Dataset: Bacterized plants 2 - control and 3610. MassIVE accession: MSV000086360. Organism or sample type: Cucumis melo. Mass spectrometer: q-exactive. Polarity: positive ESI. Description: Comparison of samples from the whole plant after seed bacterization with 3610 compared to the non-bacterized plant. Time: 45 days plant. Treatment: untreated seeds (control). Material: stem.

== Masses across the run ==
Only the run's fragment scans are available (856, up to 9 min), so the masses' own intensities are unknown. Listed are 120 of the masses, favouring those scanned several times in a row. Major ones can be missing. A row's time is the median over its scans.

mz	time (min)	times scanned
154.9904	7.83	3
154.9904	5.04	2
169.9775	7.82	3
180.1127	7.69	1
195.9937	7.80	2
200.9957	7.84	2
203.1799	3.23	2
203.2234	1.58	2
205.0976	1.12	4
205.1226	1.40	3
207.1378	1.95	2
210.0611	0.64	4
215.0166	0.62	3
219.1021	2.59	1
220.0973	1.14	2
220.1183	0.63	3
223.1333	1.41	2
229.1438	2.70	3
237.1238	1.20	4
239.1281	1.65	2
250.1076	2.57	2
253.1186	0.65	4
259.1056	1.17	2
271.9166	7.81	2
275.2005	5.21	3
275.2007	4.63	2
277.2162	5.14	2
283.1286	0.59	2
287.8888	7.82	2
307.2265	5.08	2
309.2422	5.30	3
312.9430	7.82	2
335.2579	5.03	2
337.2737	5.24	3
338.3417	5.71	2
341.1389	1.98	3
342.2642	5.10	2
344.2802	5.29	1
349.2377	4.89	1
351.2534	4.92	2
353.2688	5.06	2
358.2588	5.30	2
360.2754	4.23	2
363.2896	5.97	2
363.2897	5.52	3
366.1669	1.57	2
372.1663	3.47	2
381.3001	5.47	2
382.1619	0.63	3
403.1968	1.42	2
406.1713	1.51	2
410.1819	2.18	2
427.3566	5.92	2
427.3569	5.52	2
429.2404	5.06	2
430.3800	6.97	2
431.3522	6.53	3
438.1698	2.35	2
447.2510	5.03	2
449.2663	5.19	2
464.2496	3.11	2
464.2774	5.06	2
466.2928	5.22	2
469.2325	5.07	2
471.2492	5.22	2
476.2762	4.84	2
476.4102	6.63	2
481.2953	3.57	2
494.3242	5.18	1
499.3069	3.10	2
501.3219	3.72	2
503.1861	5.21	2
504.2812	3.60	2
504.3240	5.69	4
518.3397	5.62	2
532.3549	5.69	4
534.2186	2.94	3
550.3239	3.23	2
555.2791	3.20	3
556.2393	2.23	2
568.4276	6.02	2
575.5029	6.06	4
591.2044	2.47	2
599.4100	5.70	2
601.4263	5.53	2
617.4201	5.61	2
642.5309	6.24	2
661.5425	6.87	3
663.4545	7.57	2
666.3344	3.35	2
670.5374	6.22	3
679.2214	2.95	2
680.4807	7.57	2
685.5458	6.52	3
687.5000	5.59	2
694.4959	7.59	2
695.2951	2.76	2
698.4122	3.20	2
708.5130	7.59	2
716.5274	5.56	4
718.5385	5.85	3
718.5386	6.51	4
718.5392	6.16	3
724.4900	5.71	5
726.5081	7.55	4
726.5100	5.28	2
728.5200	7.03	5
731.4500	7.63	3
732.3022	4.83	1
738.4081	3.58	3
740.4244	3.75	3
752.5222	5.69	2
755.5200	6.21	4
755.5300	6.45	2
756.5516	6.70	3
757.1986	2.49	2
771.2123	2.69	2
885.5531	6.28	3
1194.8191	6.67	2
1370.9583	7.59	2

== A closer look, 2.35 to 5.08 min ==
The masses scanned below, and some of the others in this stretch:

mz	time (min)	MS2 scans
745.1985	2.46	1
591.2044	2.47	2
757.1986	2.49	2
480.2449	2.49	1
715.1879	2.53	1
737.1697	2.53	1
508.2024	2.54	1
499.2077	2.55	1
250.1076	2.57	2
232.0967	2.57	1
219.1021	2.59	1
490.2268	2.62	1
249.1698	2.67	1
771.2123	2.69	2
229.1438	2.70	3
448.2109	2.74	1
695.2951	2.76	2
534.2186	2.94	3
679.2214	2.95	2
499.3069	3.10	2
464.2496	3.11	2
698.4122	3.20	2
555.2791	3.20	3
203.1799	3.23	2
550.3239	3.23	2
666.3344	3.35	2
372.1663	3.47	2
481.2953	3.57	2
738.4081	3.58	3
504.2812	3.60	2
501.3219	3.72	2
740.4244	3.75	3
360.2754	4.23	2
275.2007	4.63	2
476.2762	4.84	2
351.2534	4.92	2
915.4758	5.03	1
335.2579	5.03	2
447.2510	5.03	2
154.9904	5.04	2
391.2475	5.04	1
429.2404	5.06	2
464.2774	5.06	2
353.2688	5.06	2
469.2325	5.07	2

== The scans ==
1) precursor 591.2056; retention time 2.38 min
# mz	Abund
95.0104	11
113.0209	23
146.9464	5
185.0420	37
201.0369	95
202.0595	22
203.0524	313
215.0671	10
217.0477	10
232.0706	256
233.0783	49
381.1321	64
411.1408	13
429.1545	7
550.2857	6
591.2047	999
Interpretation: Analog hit: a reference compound | COc1ccc(C(OC2OC(CO)C(O)C(O)C2O)C(CO)Oc2ccc(C=CCO)cc2OC)cc1O | [M+Na]+ | delta +30.0106 | +CH2O. That gives C27H36O13 ([M+Na]+). The scaffold is a hypothesis.
Peak assignments: 113.0209 = C3H6NaO3+; 185.0420 = C6H10NaO5+; 201.0369 = C6H10NaO6+; 203.0524 = C6H12NaO6+; 232.0706 = C11H13NaO4+•; 381.1321 = C20H22NaO6+; 411.1408 = C21H24NaO7+; 591.2047 = C27H36NaO13+ precursor

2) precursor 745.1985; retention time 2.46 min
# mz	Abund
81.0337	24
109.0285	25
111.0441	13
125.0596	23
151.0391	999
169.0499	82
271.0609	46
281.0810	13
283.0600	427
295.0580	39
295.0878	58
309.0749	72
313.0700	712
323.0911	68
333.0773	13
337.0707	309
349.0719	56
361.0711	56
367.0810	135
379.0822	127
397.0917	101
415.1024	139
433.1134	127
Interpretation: Ion C35H37O18+, likely [M+H]+ of C35H36O18; structure open. Class: Flavonoids.
Candidates for C35H36O18 [M+H]+, with the chance of each: COc1cc(C(=O)OCC2OC(OC3C(c4c(O)cc5oc(-c6ccc(O)cc6)cc(=O)c5c4O)OC(CO)C(O)C3O)C(O)C(O)C2O)ccc1O (in silico) (10%); not listed (90%)
Peak assignments: 151.0391 = C8H7O3+; 169.0499 = C8H9O4+; 271.0609 = C15H11O5+; 283.0600 = C16H11O5+; 309.0749 = C18H13O5+; 313.0700 = C17H13O6+; 323.0911 = C19H15O5+; 337.0707 = C19H13O6+; 349.0719 = C20H13O6+; 361.0711 = C21H13O6+; 367.0810 = C20H15O7+; 379.0822 = C21H15O7+; 397.0917 = C21H17O8+; 415.1024 = C21H19O9+; 433.1134 = C21H21O10+

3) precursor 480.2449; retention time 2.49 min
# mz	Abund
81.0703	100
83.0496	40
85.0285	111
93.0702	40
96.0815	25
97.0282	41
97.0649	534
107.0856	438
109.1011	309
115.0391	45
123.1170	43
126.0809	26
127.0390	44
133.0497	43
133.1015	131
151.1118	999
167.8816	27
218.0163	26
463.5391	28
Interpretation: Ion C21H38NO11+, likely [M+NH4]+ of C21H34O11; structure open.
Peak assignments: 81.0703 = C6H9+; 85.0285 = C4H5O2+; 97.0282 = C5H5O2+; 97.0649 = C6H9O+; 107.0856 = C8H11+; 109.1011 = C8H13+; 115.0391 = C5H7O3+; 123.1170 = C9H15+; 127.0390 = C6H7O3+; 133.0497 = C5H9O4+; 133.1015 = C10H13+; 151.1118 = C10H15O+

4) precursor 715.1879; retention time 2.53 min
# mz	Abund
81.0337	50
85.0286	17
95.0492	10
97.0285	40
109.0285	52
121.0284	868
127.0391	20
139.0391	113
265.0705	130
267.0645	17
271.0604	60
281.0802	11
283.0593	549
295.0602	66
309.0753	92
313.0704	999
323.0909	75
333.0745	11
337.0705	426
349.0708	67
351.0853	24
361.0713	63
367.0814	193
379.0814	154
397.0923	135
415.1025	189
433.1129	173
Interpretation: Ion C34H35O17+, likely [M+H]+ of C34H34O17; structure open. Class: Flavonoids.
Candidates for C34H34O17 [M+H]+, with the chance of each: O=C(OCC1OC(OC2C(c3c(O)cc4oc(-c5ccc(O)cc5)cc(=O)c4c3O)OC(CO)C(O)C2O)C(O)C(O)C1O)c1ccc(O)cc1 (in silico) (15%); O=C(OCC1OC(Oc2cc3oc(-c4ccc(O)cc4)cc(=O)c3c(O)c2C2OC(CO)C(O)C(O)C2O)C(O)C(O)C1O)c1ccc(O)cc1 (in silico) (6%); not listed (79%)
Peak assignments: 81.0337 = C5H5O+; 97.0285 = C5H5O2+; 109.0285 = C6H5O2+; 121.0284 = C7H5O2+; 139.0391 = C7H7O3+; 265.0705 = C13H13O6+; 271.0604 = C15H11O5+; 283.0593 = C16H11O5+; 295.0602 = C17H11O5+; 309.0753 = C18H13O5+; 313.0704 = C17H13O6+; 323.0909 = C19H15O5+; 337.0705 = C19H13O6+; 349.0708 = C20H13O6+; 361.0713 = C21H13O6+; 367.0814 = C20H15O7+; 379.0814 = C21H15O7+; 397.0923 = C21H17O8+; 415.1025 = C21H19O9+; 433.1129 = C21H21O10+

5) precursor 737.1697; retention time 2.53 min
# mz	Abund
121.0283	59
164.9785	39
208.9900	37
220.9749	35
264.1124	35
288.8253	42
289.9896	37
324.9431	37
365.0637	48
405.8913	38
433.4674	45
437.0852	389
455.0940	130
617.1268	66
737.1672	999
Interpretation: Elutes with scan 4, and together they fit one molecule, C34H34O17, as [M+H]+ there and [M+Na]+ here. The ion is then C34H34NaO17+.
Candidates for C34H34O17 [M+Na]+, with the chance of each: O=C(OCC1OC(OC2C(c3c(O)cc(O)c4c(=O)cc(-c5ccc(O)cc5)oc34)OC(CO)C(O)C2O)C(O)C(O)C1O)c1ccc(O)cc1 (in silico) (8%); O=C(OCC1OC(OC2C(c3c(O)cc4oc(-c5ccc(O)cc5)cc(=O)c4c3O)OC(CO)C(O)C2O)C(O)C(O)C1O)c1ccc(O)cc1 (in silico) (6%); not listed (86%)
Peak assignments: 121.0283 = C7H5O2+; 365.0637 = C18H14NaO7+; 455.0940 = C21H20NaO10+; 737.1672 = C34H34NaO17+ precursor

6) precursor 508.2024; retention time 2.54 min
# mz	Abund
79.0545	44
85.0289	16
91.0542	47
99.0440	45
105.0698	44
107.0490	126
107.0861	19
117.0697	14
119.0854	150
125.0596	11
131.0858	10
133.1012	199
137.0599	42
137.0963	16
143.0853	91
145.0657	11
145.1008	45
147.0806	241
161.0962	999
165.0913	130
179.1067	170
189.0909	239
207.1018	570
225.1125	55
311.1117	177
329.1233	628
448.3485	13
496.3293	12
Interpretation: Ion C21H34NO13+, likely [M+NH4]+ of C21H30O13; structure open.
Peak assignments: 79.0545 = C6H7+; 91.0542 = C7H7+; 99.0440 = C5H7O2+; 105.0698 = C8H9+; 107.0490 = C7H7O+; 119.0854 = C9H11+; 133.1012 = C10H13+; 137.0599 = C8H9O2+; 143.0853 = C11H11+; 145.1008 = C11H13+; 147.0806 = C10H11O+; 161.0962 = C11H13O+; 165.0913 = C10H13O2+; 179.1067 = C11H15O2+; 189.0909 = C12H13O2+; 207.1018 = C12H15O3+; 225.1125 = C12H17O4+; 311.1117 = C15H19O7+; 329.1233 = C15H21O8+

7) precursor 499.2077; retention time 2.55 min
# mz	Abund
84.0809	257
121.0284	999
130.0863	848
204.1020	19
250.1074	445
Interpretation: Composition C26H31N2O8+; not identified further.
Candidates for C13H15NO4 [2M+H]+, with the chance of each: 1-(4-hydroxybenzoyl)piperidine-2-carboxylic acid, O=C(O)C1CCCCN1C(=O)c1ccc(O)cc1 (23%); 1-[(4-hydroxybenzoyl)amino]cyclopentane-1-carboxylic acid, O=C(NC1(C(=O)O)CCCC1)c1ccc(O)cc1 (8%); 1-(4-hydroxybenzoyl)-2-methylpyrrolidine-2-carboxylic acid, CC1(C(=O)O)CCCN1C(=O)c1ccc(O)cc1 (3%); not listed (66%)
Peak assignments: 84.0809 = C5H10N+; 121.0284 = C7H5O2+; 130.0863 = C6H12NO2+; 250.1074 = C13H16NO4+

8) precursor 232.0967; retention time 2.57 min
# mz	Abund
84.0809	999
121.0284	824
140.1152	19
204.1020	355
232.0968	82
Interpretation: Composition C13H14NO3+; not identified further.
Candidates for C13H15NO4 [M+H-H2O]+, with the chance of each: 1-[(2-hydroxybenzoyl)amino]cyclopentane-1-carboxylic acid, O=C(NC1(C(=O)O)CCCC1)c1ccccc1O (26%); not listed (74%)
Peak assignments: 84.0809 = C5H10N+; 121.0284 = C7H5O2+; 204.1020 = C12H14NO2+; 232.0968 = C13H14NO3+ precursor

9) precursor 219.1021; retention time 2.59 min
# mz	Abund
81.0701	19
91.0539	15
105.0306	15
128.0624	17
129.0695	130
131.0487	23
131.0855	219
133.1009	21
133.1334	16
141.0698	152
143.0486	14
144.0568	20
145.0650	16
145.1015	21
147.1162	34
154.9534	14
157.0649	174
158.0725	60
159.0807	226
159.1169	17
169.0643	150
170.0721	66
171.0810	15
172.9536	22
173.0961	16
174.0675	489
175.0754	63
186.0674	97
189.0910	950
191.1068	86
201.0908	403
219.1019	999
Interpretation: Composition C13H15O3+; not identified further.
Candidates for C13H16O4 [M+H-H2O]+, with the chance of each: COc1cc(C2OCC3COCC32)ccc1O (7%); COc1cc(C23COCC2COC3)ccc1O (3%); not listed (90%)
Peak assignments: 129.0695 = C10H9+; 131.0855 = C10H11+; 141.0698 = C11H9+; 157.0649 = C11H9O+; 159.0807 = C11H11O+; 169.0643 = C12H9O+; 174.0675 = C11H10O2+•; 175.0754 = C11H11O2+; 186.0674 = C12H10O2+•; 189.0910 = C12H13O2+; 191.1068 = C12H15O2+; 201.0908 = C13H13O2+; 219.1019 = C13H15O3+ precursor

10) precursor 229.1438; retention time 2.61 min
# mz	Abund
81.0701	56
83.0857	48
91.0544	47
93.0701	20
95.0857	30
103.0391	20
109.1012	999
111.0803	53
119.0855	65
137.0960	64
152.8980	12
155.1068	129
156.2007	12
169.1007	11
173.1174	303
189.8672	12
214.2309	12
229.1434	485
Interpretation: Ion C12H21O4+, likely [M+H]+ of C12H20O4; structure open.
Peak assignments: 81.0701 = C6H9+; 83.0857 = C6H11+; 91.0544 = C7H7+; 109.1012 = C8H13+; 111.0803 = C7H11O+; 119.0855 = C9H11+; 137.0960 = C9H13O+; 155.1068 = C9H15O2+; 173.1174 = C9H17O3+; 229.1434 = C12H21O4+ precursor

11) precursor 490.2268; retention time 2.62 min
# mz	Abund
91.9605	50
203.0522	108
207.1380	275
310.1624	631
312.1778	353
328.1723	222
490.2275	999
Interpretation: Ion C20H37NNaO11+, likely [M+Na]+ of C20H37NO11; structure open. Class: Organooxygen compounds.
Peak assignments: 203.0522 = C6H12NaO6+; 207.1380 = C13H19O2+; 310.1624 = C14H25NNaO5+; 312.1778 = C14H27NNaO5+; 328.1723 = C14H27NNaO6+; 490.2275 = C20H37NNaO11+ precursor

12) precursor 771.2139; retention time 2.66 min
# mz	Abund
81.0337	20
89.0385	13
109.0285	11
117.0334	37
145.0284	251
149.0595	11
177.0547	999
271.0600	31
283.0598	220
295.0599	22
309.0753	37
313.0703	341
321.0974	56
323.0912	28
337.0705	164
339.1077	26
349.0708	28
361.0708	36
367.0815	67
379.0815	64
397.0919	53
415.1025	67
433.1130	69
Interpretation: Composition C37H39O18+; not identified further. Class: Flavonoids.
Peak assignments: 145.0284 = C9H5O2+; 177.0547 = C10H9O3+; 283.0598 = C16H11O5+; 313.0703 = C17H13O6+; 321.0974 = C16H17O7+; 337.0705 = C19H13O6+; 367.0815 = C20H15O7+; 379.0815 = C21H15O7+; 397.0919 = C21H17O8+; 415.1025 = C21H19O9+; 433.1130 = C21H21O10+

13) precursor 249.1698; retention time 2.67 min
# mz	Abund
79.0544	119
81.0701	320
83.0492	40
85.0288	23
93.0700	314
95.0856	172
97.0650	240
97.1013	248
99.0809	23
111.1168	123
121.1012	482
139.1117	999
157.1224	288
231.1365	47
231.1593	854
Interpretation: Ion C12H25O5+, likely [M+H]+ of C12H24O5; structure open. Class: Fatty Acyls.
Peak assignments: 79.0544 = C6H7+; 81.0701 = C6H9+; 83.0492 = C5H7O+; 93.0700 = C7H9+; 95.0856 = C7H11+; 97.0650 = C6H9O+; 97.1013 = C7H13+; 111.1168 = C8H15+; 139.1117 = C9H15O+; 157.1224 = C9H17O2+; 231.1593 = C12H23O4+

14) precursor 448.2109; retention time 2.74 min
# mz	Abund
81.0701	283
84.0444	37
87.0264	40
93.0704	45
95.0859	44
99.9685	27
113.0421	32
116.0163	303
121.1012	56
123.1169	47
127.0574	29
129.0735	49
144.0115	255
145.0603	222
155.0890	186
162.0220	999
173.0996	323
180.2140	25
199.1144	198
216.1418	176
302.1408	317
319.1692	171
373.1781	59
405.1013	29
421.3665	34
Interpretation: Ion C19H34N3O7S+, likely [M+H]+ of C19H33N3O7S; structure open. Class: Carboxylic acids and derivatives.
Candidates for C19H33N3O7S [M+H]+, with the chance of each: CCCCCCC(CC=O)SCC(NC(=O)CCC(N)C(=O)O)C(=O)NCC(=O)O (43%); not listed (57%)
Peak assignments: 81.0701 = C6H9+; 93.0704 = C7H9+; 95.0859 = C7H11+; 116.0163 = C4H6NOS+; 123.1169 = C9H15+; 129.0735 = C7H13S+; 144.0115 = C5H6NO2S+; 145.0603 = C5H9N2O3+; 155.0890 = C9H15S+; 162.0220 = C5H8NO3S+; 173.0996 = C9H17OS+; 199.1144 = C11H19OS+; 216.1418 = C11H22NOS+; 319.1692 = C14H27N2O4S+; 373.1781 = C17H29N2O5S+

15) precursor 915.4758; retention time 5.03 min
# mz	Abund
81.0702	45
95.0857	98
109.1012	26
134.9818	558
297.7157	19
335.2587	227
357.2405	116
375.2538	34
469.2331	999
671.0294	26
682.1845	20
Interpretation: Ion formula probably C44H78NaO14P2+. Another ion of the same compound would help confirm this.
Peak assignments: 81.0702 = C6H9+; 95.0857 = C7H11+; 134.9818 = CH5NaO4P+; 335.2587 = C21H35O3+

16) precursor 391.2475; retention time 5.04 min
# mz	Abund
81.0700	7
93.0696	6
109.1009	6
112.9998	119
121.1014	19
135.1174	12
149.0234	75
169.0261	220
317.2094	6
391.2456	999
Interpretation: Ion formula probably C21H36NaO5+.
Peak assignments: 135.1174 = C10H15+; 149.0234 = C8H5O3+; 391.2456 = C21H36NaO5+ precursor

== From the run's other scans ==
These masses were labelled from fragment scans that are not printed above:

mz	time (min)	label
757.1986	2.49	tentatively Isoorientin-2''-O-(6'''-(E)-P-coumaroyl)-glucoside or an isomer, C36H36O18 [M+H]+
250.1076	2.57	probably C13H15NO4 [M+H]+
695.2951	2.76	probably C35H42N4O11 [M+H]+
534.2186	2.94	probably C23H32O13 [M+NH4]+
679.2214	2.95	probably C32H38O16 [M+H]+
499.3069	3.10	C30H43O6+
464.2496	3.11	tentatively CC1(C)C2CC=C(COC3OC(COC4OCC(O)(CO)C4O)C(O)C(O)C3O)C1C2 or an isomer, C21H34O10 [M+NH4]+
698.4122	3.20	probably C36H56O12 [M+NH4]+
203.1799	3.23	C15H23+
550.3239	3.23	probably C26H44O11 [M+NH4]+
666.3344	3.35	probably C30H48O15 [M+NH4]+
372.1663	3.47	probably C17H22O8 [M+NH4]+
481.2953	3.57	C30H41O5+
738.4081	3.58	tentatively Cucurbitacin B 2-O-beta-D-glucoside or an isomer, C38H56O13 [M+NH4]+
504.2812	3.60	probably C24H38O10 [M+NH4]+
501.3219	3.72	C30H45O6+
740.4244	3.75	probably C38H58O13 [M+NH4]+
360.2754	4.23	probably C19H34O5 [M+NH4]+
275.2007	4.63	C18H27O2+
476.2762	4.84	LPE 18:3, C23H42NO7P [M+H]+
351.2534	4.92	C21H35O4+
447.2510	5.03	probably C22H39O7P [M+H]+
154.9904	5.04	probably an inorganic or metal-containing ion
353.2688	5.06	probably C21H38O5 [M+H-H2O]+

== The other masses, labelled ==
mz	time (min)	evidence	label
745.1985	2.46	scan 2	probably C35H36O18 [M+H]+
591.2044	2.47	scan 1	probably C27H36O13 [M+Na]+
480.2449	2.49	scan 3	probably C21H34O11 [M+NH4]+
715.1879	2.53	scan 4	probably C34H34O17 [M+H]+
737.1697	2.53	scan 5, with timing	probably [M+Na]+ of the molecule that gives 715.1879 (C34H34O17)
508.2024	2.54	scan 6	probably C21H30O13 [M+NH4]+
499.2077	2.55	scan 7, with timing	probably [2M+H]+ of the molecule that gives 250.1076 (C13H15NO4)
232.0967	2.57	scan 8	C13H14NO3+
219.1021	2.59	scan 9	C13H15O3+
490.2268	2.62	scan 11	probably C20H37NO11 [M+Na]+
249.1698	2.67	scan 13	probably C12H24O5 [M+H]+
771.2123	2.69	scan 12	C37H39O18+
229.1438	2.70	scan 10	probably C12H20O4 [M+H]+
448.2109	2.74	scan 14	probably C19H33N3O7S [M+H]+
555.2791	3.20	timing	probably [M+Na]+ of the molecule that gives 550.3239 (C26H44O11)
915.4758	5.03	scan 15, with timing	probably [2M+Na]+ of the molecule that gives 447.2510 (C22H39O7P)
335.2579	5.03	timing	probably [M+H-2H2O]+ of the molecule that gives 353.2688 (C21H38O5)
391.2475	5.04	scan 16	tentatively C21H36NaO5+
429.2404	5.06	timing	probably [M+H-H2O]+ of the molecule that gives 447.2510 (C22H39O7P)
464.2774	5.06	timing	probably [M+NH4]+ of the molecule that gives 447.2510 (C22H39O7P)
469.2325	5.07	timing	probably [M+Na]+ of the molecule that gives 447.2510 (C22H39O7P)

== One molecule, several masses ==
- At 2.53 min, 2 masses probably come from one molecule, C34H34O17: 715.1879 [M+H]+ and 737.1697 [M+Na]+.
- At 2.57 min, 2 masses probably come from one molecule, C13H15NO4: 250.1076 [M+H]+ and 499.2077 [2M+H]+.
- At 3.23 min, 2 masses probably come from one molecule, C26H44O11: 550.3239 [M+NH4]+ and 555.2791 [M+Na]+.
- At 5.03 min, 5 masses probably come from one molecule, C22H39O7P: 447.2510 [M+H]+, 469.2325 [M+Na]+, 464.2774 [M+NH4]+, 429.2404 [M+H-H2O]+ and 915.4758 [2M+Na]+.
- At 5.06 min, 2 masses probably come from one molecule, C21H38O5: 353.2688 [M+H-H2O]+ and 335.2579 [M+H-2H2O]+.